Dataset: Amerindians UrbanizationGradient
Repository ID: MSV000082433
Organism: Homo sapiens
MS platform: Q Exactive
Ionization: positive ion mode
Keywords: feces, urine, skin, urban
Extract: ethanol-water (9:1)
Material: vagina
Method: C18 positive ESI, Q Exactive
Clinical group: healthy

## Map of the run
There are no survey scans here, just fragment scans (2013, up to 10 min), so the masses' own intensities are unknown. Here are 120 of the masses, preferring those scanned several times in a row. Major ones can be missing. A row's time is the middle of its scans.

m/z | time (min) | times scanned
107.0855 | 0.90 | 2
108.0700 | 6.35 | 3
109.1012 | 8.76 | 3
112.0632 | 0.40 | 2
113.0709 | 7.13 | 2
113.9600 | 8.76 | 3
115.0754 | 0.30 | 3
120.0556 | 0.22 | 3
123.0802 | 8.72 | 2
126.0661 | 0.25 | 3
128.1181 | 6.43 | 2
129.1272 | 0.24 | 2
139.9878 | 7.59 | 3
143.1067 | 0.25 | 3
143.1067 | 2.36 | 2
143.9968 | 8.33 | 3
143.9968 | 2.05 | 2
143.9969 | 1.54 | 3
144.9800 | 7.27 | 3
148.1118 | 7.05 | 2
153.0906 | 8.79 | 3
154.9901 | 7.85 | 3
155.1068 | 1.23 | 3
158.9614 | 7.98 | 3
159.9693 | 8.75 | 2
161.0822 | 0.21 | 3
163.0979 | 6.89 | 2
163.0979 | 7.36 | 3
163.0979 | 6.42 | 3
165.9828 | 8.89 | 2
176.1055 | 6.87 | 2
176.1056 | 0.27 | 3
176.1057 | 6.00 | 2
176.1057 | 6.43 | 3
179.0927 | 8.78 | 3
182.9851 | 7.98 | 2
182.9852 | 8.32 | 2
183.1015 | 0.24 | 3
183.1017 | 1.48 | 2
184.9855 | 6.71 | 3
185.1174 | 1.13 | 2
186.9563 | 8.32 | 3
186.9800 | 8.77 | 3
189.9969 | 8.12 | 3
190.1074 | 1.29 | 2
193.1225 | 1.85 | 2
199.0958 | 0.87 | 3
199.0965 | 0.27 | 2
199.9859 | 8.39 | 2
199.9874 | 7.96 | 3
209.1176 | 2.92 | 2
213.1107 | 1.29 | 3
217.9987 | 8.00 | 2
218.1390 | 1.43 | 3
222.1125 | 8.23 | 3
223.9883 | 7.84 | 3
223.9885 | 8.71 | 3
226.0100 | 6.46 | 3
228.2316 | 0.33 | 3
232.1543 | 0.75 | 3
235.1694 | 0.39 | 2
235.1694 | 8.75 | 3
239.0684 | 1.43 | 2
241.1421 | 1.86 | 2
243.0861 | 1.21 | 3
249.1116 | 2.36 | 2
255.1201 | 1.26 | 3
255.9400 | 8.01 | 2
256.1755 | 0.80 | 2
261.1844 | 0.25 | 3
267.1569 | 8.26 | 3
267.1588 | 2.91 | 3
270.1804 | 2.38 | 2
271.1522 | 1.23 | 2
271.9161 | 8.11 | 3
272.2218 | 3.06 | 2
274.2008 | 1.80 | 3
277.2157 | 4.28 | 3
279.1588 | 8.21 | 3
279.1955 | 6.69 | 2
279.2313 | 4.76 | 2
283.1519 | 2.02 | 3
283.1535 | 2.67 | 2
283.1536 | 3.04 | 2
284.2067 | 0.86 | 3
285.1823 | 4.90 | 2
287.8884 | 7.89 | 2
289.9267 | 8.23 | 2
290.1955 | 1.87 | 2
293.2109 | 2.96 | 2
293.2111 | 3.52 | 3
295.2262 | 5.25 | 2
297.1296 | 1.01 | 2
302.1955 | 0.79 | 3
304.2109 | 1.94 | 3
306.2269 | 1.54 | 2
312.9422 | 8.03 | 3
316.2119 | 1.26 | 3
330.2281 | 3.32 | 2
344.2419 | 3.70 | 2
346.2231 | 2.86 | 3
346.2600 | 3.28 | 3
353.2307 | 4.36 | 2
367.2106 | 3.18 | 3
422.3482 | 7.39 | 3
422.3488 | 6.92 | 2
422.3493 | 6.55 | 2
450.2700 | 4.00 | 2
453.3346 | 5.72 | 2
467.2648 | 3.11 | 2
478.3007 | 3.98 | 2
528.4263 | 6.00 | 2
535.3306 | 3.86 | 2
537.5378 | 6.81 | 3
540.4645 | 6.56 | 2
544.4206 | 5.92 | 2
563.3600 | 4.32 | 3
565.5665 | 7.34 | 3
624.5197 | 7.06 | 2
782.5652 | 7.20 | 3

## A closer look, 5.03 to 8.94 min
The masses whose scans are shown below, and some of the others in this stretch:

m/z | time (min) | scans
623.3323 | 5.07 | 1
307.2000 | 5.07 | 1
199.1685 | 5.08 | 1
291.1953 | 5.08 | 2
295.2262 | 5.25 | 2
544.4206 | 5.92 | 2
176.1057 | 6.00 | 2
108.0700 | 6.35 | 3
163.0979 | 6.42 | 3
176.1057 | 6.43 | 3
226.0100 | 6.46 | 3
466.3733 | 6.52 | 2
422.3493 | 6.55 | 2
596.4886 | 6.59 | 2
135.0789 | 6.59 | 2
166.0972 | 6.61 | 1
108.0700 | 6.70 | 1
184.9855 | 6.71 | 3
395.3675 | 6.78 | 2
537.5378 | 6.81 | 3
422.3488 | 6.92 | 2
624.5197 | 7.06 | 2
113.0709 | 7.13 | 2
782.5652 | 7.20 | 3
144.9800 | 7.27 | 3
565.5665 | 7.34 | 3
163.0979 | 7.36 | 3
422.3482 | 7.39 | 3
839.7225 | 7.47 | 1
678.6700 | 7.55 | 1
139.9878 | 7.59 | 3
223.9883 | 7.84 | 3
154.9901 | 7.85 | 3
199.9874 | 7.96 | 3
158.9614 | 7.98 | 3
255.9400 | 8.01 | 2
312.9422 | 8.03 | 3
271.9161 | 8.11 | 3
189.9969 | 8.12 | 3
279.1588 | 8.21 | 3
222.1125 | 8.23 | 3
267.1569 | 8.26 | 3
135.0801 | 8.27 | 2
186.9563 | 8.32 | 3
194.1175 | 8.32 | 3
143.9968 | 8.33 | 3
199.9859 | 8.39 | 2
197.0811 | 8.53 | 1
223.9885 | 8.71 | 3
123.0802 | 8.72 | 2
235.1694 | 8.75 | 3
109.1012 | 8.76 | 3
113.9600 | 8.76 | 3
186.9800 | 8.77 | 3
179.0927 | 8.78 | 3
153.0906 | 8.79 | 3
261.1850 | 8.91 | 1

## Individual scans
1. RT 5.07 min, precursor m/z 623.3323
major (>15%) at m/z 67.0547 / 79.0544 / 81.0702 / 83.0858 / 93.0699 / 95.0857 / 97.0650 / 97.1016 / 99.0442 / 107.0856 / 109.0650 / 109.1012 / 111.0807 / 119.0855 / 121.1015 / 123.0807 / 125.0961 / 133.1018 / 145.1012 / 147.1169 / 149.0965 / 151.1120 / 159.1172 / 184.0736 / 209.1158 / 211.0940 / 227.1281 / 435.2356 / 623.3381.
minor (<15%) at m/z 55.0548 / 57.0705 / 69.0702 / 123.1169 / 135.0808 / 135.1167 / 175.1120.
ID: By mass alone: 159.1172 C12H15+, 149.0965 C10H13O+, 147.1169 C11H15+, 145.1012 C11H13+, 135.1167 C10H15+, 135.0808 C9H11O+, 123.1169 C9H15+, 119.0855 C9H11+, 109.1012 C8H13+, 107.0856 C8H11+, 97.1016 C7H13+, 95.0857 C7H11+, 93.0699 C7H9+, 83.0858 C6H11+, 81.0702 C6H9+, 79.0544 C6H7+, 69.0702 C5H9+, 67.0547 C5H7+, 57.0705 C4H9+, 55.0548 C4H7+. Formula: undetermined. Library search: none.

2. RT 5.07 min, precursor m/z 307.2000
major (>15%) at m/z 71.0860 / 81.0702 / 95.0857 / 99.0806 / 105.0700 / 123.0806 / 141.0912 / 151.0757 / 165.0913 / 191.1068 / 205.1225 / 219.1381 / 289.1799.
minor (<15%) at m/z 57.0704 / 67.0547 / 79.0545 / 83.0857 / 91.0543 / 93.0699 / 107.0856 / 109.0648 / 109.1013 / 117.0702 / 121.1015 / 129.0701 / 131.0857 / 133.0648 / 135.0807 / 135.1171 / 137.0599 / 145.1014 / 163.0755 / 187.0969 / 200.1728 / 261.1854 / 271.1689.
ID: By mass alone: 145.1014 C11H13+, 135.1171 C10H15+, 131.0857 C10H11+, 129.0701 C10H9+, 117.0702 C9H9+, 109.1013 C8H13+, 107.0856 C8H11+, 105.0700 C8H9+, 95.0857 C7H11+, 93.0699 C7H9+, 91.0543 C7H7+, 83.0857 C6H11+, 81.0702 C6H9+, 79.0545 C6H7+, 71.0860 C5H11+, 67.0547 C5H7+, 57.0704 C4H9+. Formula: undetermined. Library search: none.

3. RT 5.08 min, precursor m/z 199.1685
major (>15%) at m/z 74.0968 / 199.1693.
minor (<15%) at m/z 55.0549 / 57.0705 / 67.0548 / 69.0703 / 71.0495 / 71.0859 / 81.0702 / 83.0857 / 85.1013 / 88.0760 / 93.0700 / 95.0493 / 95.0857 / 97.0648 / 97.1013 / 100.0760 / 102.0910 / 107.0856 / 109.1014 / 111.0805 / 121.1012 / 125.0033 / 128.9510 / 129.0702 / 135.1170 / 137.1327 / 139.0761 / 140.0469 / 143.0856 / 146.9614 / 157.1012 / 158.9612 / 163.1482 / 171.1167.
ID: Composition C12H23O2+; not identified further.
Peak formulas, by exact mass: m/z 55.0549 C4H7+ loss of C8H16O2; m/z 57.0705 C4H9+ loss of C8H14O2; m/z 67.0548 C5H7+ loss of C7H16O2; m/z 69.0703 C5H9+ loss of C7H14O2; m/z 71.0495 C4H7O+ loss of C8H16O; m/z 71.0859 C5H11+ loss of C7H12O2; m/z 81.0702 C6H9+ loss of C6H14O2; m/z 83.0857 C6H11+ loss of C6H12O2; m/z 85.1013 C6H13+ loss of C6H10O2; m/z 93.0700 C7H9+; m/z 95.0493 C6H7O+; m/z 95.0857 C7H11+ loss of C5H12O2; m/z 97.0648 C6H9O+ loss of C6H14O; m/z 97.1013 C7H13+ loss of C5H10O2; m/z 107.0856 C8H11+; m/z 109.1014 C8H13+ loss of C4H10O2; m/z 111.0805 C7H11O+ loss of C5H12O; m/z 135.1170 C10H15+; m/z 137.1327 C10H17+ loss of C2H6O2; m/z 163.1482 C12H19+ loss of 2 H2O; m/z 199.1693 C12H23O2+ precursor

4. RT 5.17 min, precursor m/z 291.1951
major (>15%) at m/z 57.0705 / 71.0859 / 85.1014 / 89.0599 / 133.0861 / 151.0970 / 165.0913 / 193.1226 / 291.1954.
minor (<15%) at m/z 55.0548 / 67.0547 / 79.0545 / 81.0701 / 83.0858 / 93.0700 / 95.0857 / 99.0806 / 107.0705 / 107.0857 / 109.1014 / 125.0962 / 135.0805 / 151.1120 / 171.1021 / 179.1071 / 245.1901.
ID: Composition C18H27O3+; not identified further.
Peak formulas, by exact mass: m/z 55.0548 C4H7+; m/z 57.0705 C4H9+; m/z 67.0547 C5H7+; m/z 71.0859 C5H11+; m/z 79.0545 C6H7+; m/z 81.0701 C6H9+; m/z 83.0858 C6H11+; m/z 85.1014 C6H13+; m/z 93.0700 C7H9+ loss of C11H18O3; m/z 95.0857 C7H11+ loss of C11H16O3; m/z 99.0806 C6H11O+ loss of C12H16O2; m/z 107.0705 C4H11O3+ loss of C14H16; m/z 107.0857 C8H11+ loss of C10H16O3; m/z 109.1014 C8H13+ loss of C10H14O3; m/z 135.0805 C9H11O+ loss of C9H16O2; m/z 151.1120 C10H15O+ loss of C8H12O2; m/z 165.0913 C10H13O2+ loss of C8H14O; m/z 171.1021 C9H15O3+ loss of C9H12; m/z 179.1071 C11H15O2+ loss of C7H12O; m/z 193.1226 C12H17O2+ loss of C6H10O; m/z 245.1901 C17H25O+ loss of CH2O2; m/z 291.1954 C18H27O3+ precursor

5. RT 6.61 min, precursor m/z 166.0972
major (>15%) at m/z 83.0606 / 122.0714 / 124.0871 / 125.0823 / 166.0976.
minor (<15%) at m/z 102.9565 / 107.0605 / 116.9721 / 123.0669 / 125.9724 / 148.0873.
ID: Ion C8H12N3O+, likely [M+H]+ of C8H11N3O; structure open.
Peak formulas, by exact mass: m/z 83.0606 C4H7N2+ loss of C4H5NO; m/z 107.0605 C6H7N2+ loss of C2H5NO; m/z 122.0714 C6H8N3+ loss of C2H4O; m/z 124.0871 C6H10N3+ loss of C2H2O; m/z 148.0873 C8H10N3+ loss of H2O; m/z 166.0976 C8H12N3O+ precursor
Ranked candidates for C8H11N3O [M+H]+: N-[(2-methylpyrimidin-4-yl)methyl]acetamide, CC(=O)NCc1ccnc(C)n1 (0.05); CC(=O)Cc1cnc(C)nc1N (in silico) (0.05); Cc1ncc(CCC=O)c(N)n1 (in silico) (0.03); none of these (0.87)

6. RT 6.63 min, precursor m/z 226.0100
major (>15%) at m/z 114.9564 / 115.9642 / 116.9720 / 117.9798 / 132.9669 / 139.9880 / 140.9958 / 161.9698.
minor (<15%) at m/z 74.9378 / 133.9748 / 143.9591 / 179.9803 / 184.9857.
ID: Reads as inorganic or metal-containing ion.

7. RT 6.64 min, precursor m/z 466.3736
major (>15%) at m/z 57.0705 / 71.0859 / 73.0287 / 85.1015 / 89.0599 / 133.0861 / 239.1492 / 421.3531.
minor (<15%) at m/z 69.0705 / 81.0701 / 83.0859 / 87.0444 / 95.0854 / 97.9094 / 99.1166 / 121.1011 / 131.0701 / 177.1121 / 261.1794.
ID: Ion C24H52NO7+, likely [M+NH4]+ of C24H48O7; structure open. A better scan would help confirm this.
Peak formulas, by exact mass: m/z 57.0705 C4H9+; m/z 69.0705 C5H9+; m/z 71.0859 C5H11+; m/z 73.0287 C3H5O2+; m/z 81.0701 C6H9+; m/z 83.0859 C6H11+; m/z 85.1015 C6H13+; m/z 87.0444 C4H7O2+; m/z 95.0854 C7H11+; m/z 99.1166 C7H15+; m/z 131.0701 C6H11O3+; m/z 239.1492 C10H23O6+; m/z 421.3531 C23H49O6+ loss of CH3NO
Ranked candidates for C24H48O7 [M+NH4]+: CCCCCCCCCCCCCC(=O)OCCOCCOCCOCCOCCO (0.05); CCCCCCCCCCCCCOCCOCCOCCOCCOCCOC=O (in silico) (0.05); CCCCCCCCCCCCOCCOCCOCCOCCOCCOC(C)=O (0.03); none of these (0.87)

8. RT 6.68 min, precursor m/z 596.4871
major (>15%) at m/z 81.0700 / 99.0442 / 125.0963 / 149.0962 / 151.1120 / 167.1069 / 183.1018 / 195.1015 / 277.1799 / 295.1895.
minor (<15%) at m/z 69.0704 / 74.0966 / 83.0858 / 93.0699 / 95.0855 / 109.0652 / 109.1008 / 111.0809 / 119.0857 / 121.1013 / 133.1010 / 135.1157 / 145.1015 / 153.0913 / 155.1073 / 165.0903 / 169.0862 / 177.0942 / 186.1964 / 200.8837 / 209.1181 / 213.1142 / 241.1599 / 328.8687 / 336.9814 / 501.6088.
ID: Ion C35H66NO6+, likely [M+NH4]+ of C35H62O6; structure open. A better scan would help confirm this.
Peak formulas, by exact mass: m/z 69.0704 C5H9+; m/z 81.0700 C6H9+; m/z 83.0858 C6H11+; m/z 93.0699 C7H9+; m/z 95.0855 C7H11+; m/z 99.0442 C5H7O2+; m/z 109.0652 C7H9O+; m/z 109.1008 C8H13+; m/z 111.0809 C7H11O+; m/z 119.0857 C9H11+; m/z 145.1015 C11H13+; m/z 149.0962 C10H13O+; m/z 151.1120 C10H15O+; m/z 153.0913 C9H13O2+; m/z 155.1073 C9H15O2+; m/z 165.0903 C10H13O2+; m/z 167.1069 C10H15O2+; m/z 169.0862 C9H13O3+; m/z 183.1018 C10H15O3+; m/z 195.1015 C11H15O3+; m/z 209.1181 C12H17O3+; m/z 241.1599 C17H21O+; m/z 277.1799 C17H25O3+; m/z 295.1895 C17H27O4+

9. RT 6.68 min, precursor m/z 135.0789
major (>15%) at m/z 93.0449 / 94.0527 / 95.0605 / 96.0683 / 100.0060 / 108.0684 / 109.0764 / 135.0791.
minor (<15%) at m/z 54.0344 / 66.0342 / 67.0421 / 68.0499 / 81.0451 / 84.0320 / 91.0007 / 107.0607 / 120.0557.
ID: Losses from the precursor: HCN to 108.0684. By mass alone: 107.0607 C6H7N2+, 95.0605 C5H7N2+, 93.0449 C5H5N2+, 68.0499 C4H6N+. Formula: undetermined. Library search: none.

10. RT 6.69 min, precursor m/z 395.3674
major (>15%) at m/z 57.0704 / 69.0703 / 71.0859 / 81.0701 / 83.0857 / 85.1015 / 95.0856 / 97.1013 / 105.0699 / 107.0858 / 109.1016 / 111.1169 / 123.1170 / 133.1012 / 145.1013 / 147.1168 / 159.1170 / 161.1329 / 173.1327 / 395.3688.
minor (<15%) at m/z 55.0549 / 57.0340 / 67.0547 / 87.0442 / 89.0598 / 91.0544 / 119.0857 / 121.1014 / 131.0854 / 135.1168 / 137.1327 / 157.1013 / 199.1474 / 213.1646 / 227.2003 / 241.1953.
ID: Ion C29H47+, likely [M+H-2H2O]+ of C29H50O2; structure open. Class: Steroids and steroid derivatives.
Peak formulas, by exact mass: m/z 55.0549 C4H7+; m/z 57.0704 C4H9+; m/z 67.0547 C5H7+; m/z 69.0703 C5H9+; m/z 71.0859 C5H11+; m/z 81.0701 C6H9+; m/z 83.0857 C6H11+; m/z 85.1015 C6H13+; m/z 91.0544 C7H7+; m/z 95.0856 C7H11+; m/z 97.1013 C7H13+; m/z 105.0699 C8H9+; m/z 107.0858 C8H11+; m/z 109.1016 C8H13+; m/z 111.1169 C8H15+; m/z 119.0857 C9H11+; m/z 123.1170 C9H15+; m/z 131.0854 C10H11+; m/z 135.1168 C10H15+; m/z 137.1327 C10H17+; m/z 145.1013 C11H13+; m/z 147.1168 C11H15+; m/z 157.1013 C12H13+; m/z 159.1170 C12H15+; m/z 161.1329 C12H17+; m/z 173.1327 C13H17+; m/z 199.1474 C15H19+ loss of C14H28; m/z 213.1646 C16H21+ loss of C13H26; m/z 241.1953 C18H25+ loss of C11H22; m/z 395.3688 C29H47+ precursor

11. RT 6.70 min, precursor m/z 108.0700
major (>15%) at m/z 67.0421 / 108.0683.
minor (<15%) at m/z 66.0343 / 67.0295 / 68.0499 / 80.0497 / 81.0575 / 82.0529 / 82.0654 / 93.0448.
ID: By mass alone: 93.0448 C5H5N2+, 80.0497 C5H6N+, 68.0499 C4H6N+, 67.0295 C3H3N2+, 66.0343 C4H4N+. Formula: undetermined. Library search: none.

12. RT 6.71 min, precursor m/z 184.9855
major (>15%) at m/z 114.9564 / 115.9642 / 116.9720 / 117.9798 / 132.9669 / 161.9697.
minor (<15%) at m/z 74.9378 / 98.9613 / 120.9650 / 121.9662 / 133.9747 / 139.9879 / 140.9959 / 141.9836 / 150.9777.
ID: Reads as inorganic or metal-containing ion.

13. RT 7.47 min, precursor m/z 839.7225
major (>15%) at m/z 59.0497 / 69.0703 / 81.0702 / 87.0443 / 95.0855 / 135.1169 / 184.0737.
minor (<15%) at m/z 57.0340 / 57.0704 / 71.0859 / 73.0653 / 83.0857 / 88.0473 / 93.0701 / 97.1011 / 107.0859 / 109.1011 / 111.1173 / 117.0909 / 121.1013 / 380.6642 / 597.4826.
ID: By mass alone: 135.1169 C10H15+, 111.1173 C8H15+, 109.1011 C8H13+, 107.0859 C8H11+, 97.1011 C7H13+, 95.0855 C7H11+, 93.0701 C7H9+, 87.0443 C4H7O2+, 83.0857 C6H11+, 81.0702 C6H9+, 71.0859 C5H11+, 69.0703 C5H9+, 59.0497 C3H7O+, 57.0704 C4H9+, 57.0340 C3H5O+. Formula: undetermined. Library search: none.

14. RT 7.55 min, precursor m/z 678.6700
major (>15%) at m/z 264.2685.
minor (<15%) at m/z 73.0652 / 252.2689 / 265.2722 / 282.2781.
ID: Tentatively the lipid Cer 44:1;O2 (C44H87NO3, [M+H]+).
Peak formulas, by exact mass: m/z 73.0652 C4H9O+; m/z 252.2689 C17H34N+; m/z 264.2685 C18H34N+; m/z 282.2781 C18H36NO+

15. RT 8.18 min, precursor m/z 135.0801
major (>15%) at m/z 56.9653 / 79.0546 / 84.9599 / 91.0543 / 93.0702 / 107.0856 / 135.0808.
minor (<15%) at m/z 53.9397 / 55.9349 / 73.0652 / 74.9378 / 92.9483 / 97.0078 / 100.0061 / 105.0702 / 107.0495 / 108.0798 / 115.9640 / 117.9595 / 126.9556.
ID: Composition C9H11O+; not identified further. Possibly formed in the source.
Peak formulas, by exact mass: m/z 79.0546 C6H7+ loss of C3H4O; m/z 91.0543 C7H7+ loss of C2H4O; m/z 93.0702 C7H9+ loss of C2H2O; m/z 105.0702 C8H9+ loss of CH2O; m/z 107.0495 C7H7O+ loss of C2H4; m/z 107.0856 C8H11+ loss of CO; m/z 135.0808 C9H11O+ precursor

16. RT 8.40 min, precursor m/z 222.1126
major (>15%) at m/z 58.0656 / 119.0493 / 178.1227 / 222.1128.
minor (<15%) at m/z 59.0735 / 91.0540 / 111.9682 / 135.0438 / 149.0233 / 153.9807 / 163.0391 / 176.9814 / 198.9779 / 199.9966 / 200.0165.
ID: Composition C12H16NO3+; not identified further.
Peak formulas, by exact mass: m/z 58.0656 C3H8N+ loss of C9H8O3; m/z 91.0540 C7H7+ loss of C5H9NO3; m/z 119.0493 C8H7O+ loss of C4H9NO2; m/z 135.0438 C8H7O2+ loss of C4H9NO; m/z 149.0233 C8H5O3+ loss of C4H11N; m/z 163.0391 C9H7O3+ loss of C3H9N; m/z 178.1227 C11H16NO+ loss of CO2; m/z 222.1128 C12H16NO3+ precursor
Ranked candidates for C12H16NO3 [M]+: C[N+](C)(C)CC(=O)c1ccc(C(=O)O)cc1 (in silico) (0.09); C[N+](C)(C)C(C(=O)O)C(=O)c1ccccc1 (in silico) (0.07); none of these (0.84)

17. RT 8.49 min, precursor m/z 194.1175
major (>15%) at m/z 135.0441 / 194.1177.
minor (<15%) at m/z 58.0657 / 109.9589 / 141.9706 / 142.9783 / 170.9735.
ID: Composition C11H16NO2+; not identified further.
Peak formulas, by exact mass: m/z 58.0657 C3H8N+ loss of C8H8O2; m/z 135.0441 C8H7O2+ loss of C3H9N; m/z 194.1177 C11H16NO2+ precursor
Ranked candidates: 4-[2-(methylamino)propyl]benzoic acid, CNC(C)Cc1ccc(C(=O)O)cc1 as [M+H]+ (0.06); 3,4-Methylenedioxy-N-methylamphetamine (MDMA), CNC(C)Cc1ccc2c(c1)OCO2 as [M+H]+ (0.06); (4-carboxyphenyl)methyl-trimethylazanium, C[N+](C)(C)Cc1ccc(C(=O)O)cc1 as [M]+ (0.05); none of these (0.83)

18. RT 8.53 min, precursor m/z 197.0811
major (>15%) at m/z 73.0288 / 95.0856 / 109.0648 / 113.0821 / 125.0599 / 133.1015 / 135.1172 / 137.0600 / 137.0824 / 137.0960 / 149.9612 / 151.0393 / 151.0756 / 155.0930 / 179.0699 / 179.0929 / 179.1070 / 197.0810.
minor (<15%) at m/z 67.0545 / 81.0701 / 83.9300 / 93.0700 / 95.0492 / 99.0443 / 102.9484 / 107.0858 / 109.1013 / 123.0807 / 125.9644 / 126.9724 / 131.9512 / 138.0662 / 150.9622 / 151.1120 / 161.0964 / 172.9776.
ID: Ion C10H13O4+, likely [M+H]+ of C10H12O4; structure open.
Peak formulas, by exact mass: m/z 67.0545 C5H7+ loss of C5H6O4; m/z 73.0288 C3H5O2+ loss of C7H8O2; m/z 81.0701 C6H9+ loss of C4H4O4; m/z 93.0700 C7H9+ loss of C3H4O4; m/z 95.0492 C6H7O+ loss of C4H6O3; m/z 95.0856 C7H11+ loss of C3H2O4; m/z 99.0443 C5H7O2+ loss of C5H6O2; m/z 107.0858 C8H11+ loss of C2H2O4; m/z 109.0648 C7H9O+ loss of C3H4O3; m/z 109.1013 C8H13+ loss of C2O4; m/z 125.0599 C7H9O2+ loss of C3H4O2; m/z 137.0600 C8H9O2+ loss of C2H4O2; m/z 151.0393 C8H7O3+ loss of C2H6O; m/z 151.0756 C9H11O2+ loss of CH2O2; m/z 179.0699 C10H11O3+ loss of H2O; m/z 197.0810 C10H13O4+ precursor

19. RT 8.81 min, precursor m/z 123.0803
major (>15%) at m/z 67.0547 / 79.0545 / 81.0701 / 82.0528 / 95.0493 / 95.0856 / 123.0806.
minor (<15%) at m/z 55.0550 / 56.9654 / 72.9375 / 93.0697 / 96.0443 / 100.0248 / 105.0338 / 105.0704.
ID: Composition C8H11O+; not identified further.
Peak formulas, by exact mass: m/z 55.0550 C4H7+ loss of C4H4O; m/z 67.0547 C5H7+ loss of C3H4O; m/z 79.0545 C6H7+ loss of C2H4O; m/z 81.0701 C6H9+ loss of C2H2O; m/z 93.0697 C7H9+ loss of CH2O; m/z 95.0493 C6H7O+ loss of C2H4; m/z 95.0856 C7H11+ loss of CO; m/z 105.0704 C8H9+ loss of H2O

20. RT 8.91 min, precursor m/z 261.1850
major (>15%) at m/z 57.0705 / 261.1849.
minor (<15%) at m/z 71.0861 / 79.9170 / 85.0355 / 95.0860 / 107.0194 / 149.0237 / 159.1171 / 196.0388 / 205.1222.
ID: Composition C17H25O2+; not identified further.
Peak formulas, by exact mass: m/z 57.0705 C4H9+; m/z 71.0861 C5H11+ loss of C12H14O2; m/z 95.0860 C7H11+ loss of C10H14O2; m/z 159.1171 C12H15+ loss of C5H10O2; m/z 205.1222 C13H17O2+ loss of C4H8; m/z 261.1849 C17H25O2+ precursor
Ranked candidates for C17H24O2 [M+H]+: 1-(3,5-ditert-butyl-4-hydroxyphenyl)prop-2-en-1-one, C=CC(=O)c1cc(C(C)(C)C)c(O)c(C(C)(C)C)c1 (0.06); 6,8-ditert-butyl-3,4-dihydrochromen-2-one, CC(C)(C)c1cc2c(c(C(C)(C)C)c1)OC(=O)CC2 (0.03); CC(=O)c1cc(C(C)(C)C)c(C=O)c(C(C)(C)C)c1 (in silico) (0.03); none of these (0.88)

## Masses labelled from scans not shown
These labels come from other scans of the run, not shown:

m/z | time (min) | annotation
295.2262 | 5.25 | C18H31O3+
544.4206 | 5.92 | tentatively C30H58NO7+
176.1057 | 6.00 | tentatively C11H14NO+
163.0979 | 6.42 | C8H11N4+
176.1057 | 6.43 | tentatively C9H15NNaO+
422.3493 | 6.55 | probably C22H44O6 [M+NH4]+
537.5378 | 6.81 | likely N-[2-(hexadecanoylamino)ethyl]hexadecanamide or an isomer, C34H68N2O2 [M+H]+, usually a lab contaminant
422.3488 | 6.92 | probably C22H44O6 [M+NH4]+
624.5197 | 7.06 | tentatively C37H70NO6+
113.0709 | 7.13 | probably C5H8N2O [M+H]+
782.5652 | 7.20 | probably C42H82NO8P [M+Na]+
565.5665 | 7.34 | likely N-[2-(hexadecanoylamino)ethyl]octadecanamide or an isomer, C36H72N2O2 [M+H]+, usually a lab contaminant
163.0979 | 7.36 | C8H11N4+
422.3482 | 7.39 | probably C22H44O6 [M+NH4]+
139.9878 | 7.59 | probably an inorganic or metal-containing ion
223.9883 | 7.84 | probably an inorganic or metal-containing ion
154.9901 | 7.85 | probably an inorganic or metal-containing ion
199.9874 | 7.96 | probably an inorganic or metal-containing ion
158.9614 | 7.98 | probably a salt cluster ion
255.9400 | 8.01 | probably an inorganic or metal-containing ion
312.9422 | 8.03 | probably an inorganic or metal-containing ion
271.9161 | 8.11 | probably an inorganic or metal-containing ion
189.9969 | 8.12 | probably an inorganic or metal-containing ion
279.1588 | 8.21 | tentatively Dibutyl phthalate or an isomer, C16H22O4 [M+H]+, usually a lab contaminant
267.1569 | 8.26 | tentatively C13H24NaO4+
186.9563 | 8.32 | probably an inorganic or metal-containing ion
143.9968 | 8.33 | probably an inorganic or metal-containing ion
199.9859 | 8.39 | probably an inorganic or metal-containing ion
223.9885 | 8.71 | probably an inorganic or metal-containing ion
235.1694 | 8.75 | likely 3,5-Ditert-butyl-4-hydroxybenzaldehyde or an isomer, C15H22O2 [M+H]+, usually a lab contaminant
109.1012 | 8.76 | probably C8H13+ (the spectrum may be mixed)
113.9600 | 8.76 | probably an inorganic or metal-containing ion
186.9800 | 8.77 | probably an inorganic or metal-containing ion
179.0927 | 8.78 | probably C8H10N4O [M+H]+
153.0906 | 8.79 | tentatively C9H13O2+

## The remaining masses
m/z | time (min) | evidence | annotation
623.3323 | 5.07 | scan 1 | no label
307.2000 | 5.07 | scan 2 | no label
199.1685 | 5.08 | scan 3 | C12H23O2+
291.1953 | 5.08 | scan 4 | C18H27O3+
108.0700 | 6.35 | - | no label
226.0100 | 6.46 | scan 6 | probably an inorganic or metal-containing ion
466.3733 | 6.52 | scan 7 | probably C24H48O7 [M+NH4]+
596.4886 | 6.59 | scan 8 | probably C35H62O6 [M+NH4]+
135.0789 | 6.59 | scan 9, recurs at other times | no label (perhaps background, or a peak's tail)
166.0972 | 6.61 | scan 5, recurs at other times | probably C8H11N3O [M+H]+ (perhaps background, or a peak's tail)
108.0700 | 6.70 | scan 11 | no label
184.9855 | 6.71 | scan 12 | probably an inorganic or metal-containing ion
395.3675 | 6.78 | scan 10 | probably C29H50O2 [M+H-2H2O]+
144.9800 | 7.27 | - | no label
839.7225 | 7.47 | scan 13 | no label
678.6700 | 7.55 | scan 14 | tentatively Cer 44:1;O2, C44H87NO3 [M+H]+
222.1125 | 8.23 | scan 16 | C12H16NO3+
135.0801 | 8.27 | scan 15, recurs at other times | C9H11O+ (perhaps background, or a peak's tail)
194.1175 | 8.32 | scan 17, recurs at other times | C11H16NO2+ (perhaps background, or a peak's tail)
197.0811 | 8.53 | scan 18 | probably C10H12O4 [M+H]+
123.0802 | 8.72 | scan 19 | C8H11O+
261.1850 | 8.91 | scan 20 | C17H25O2+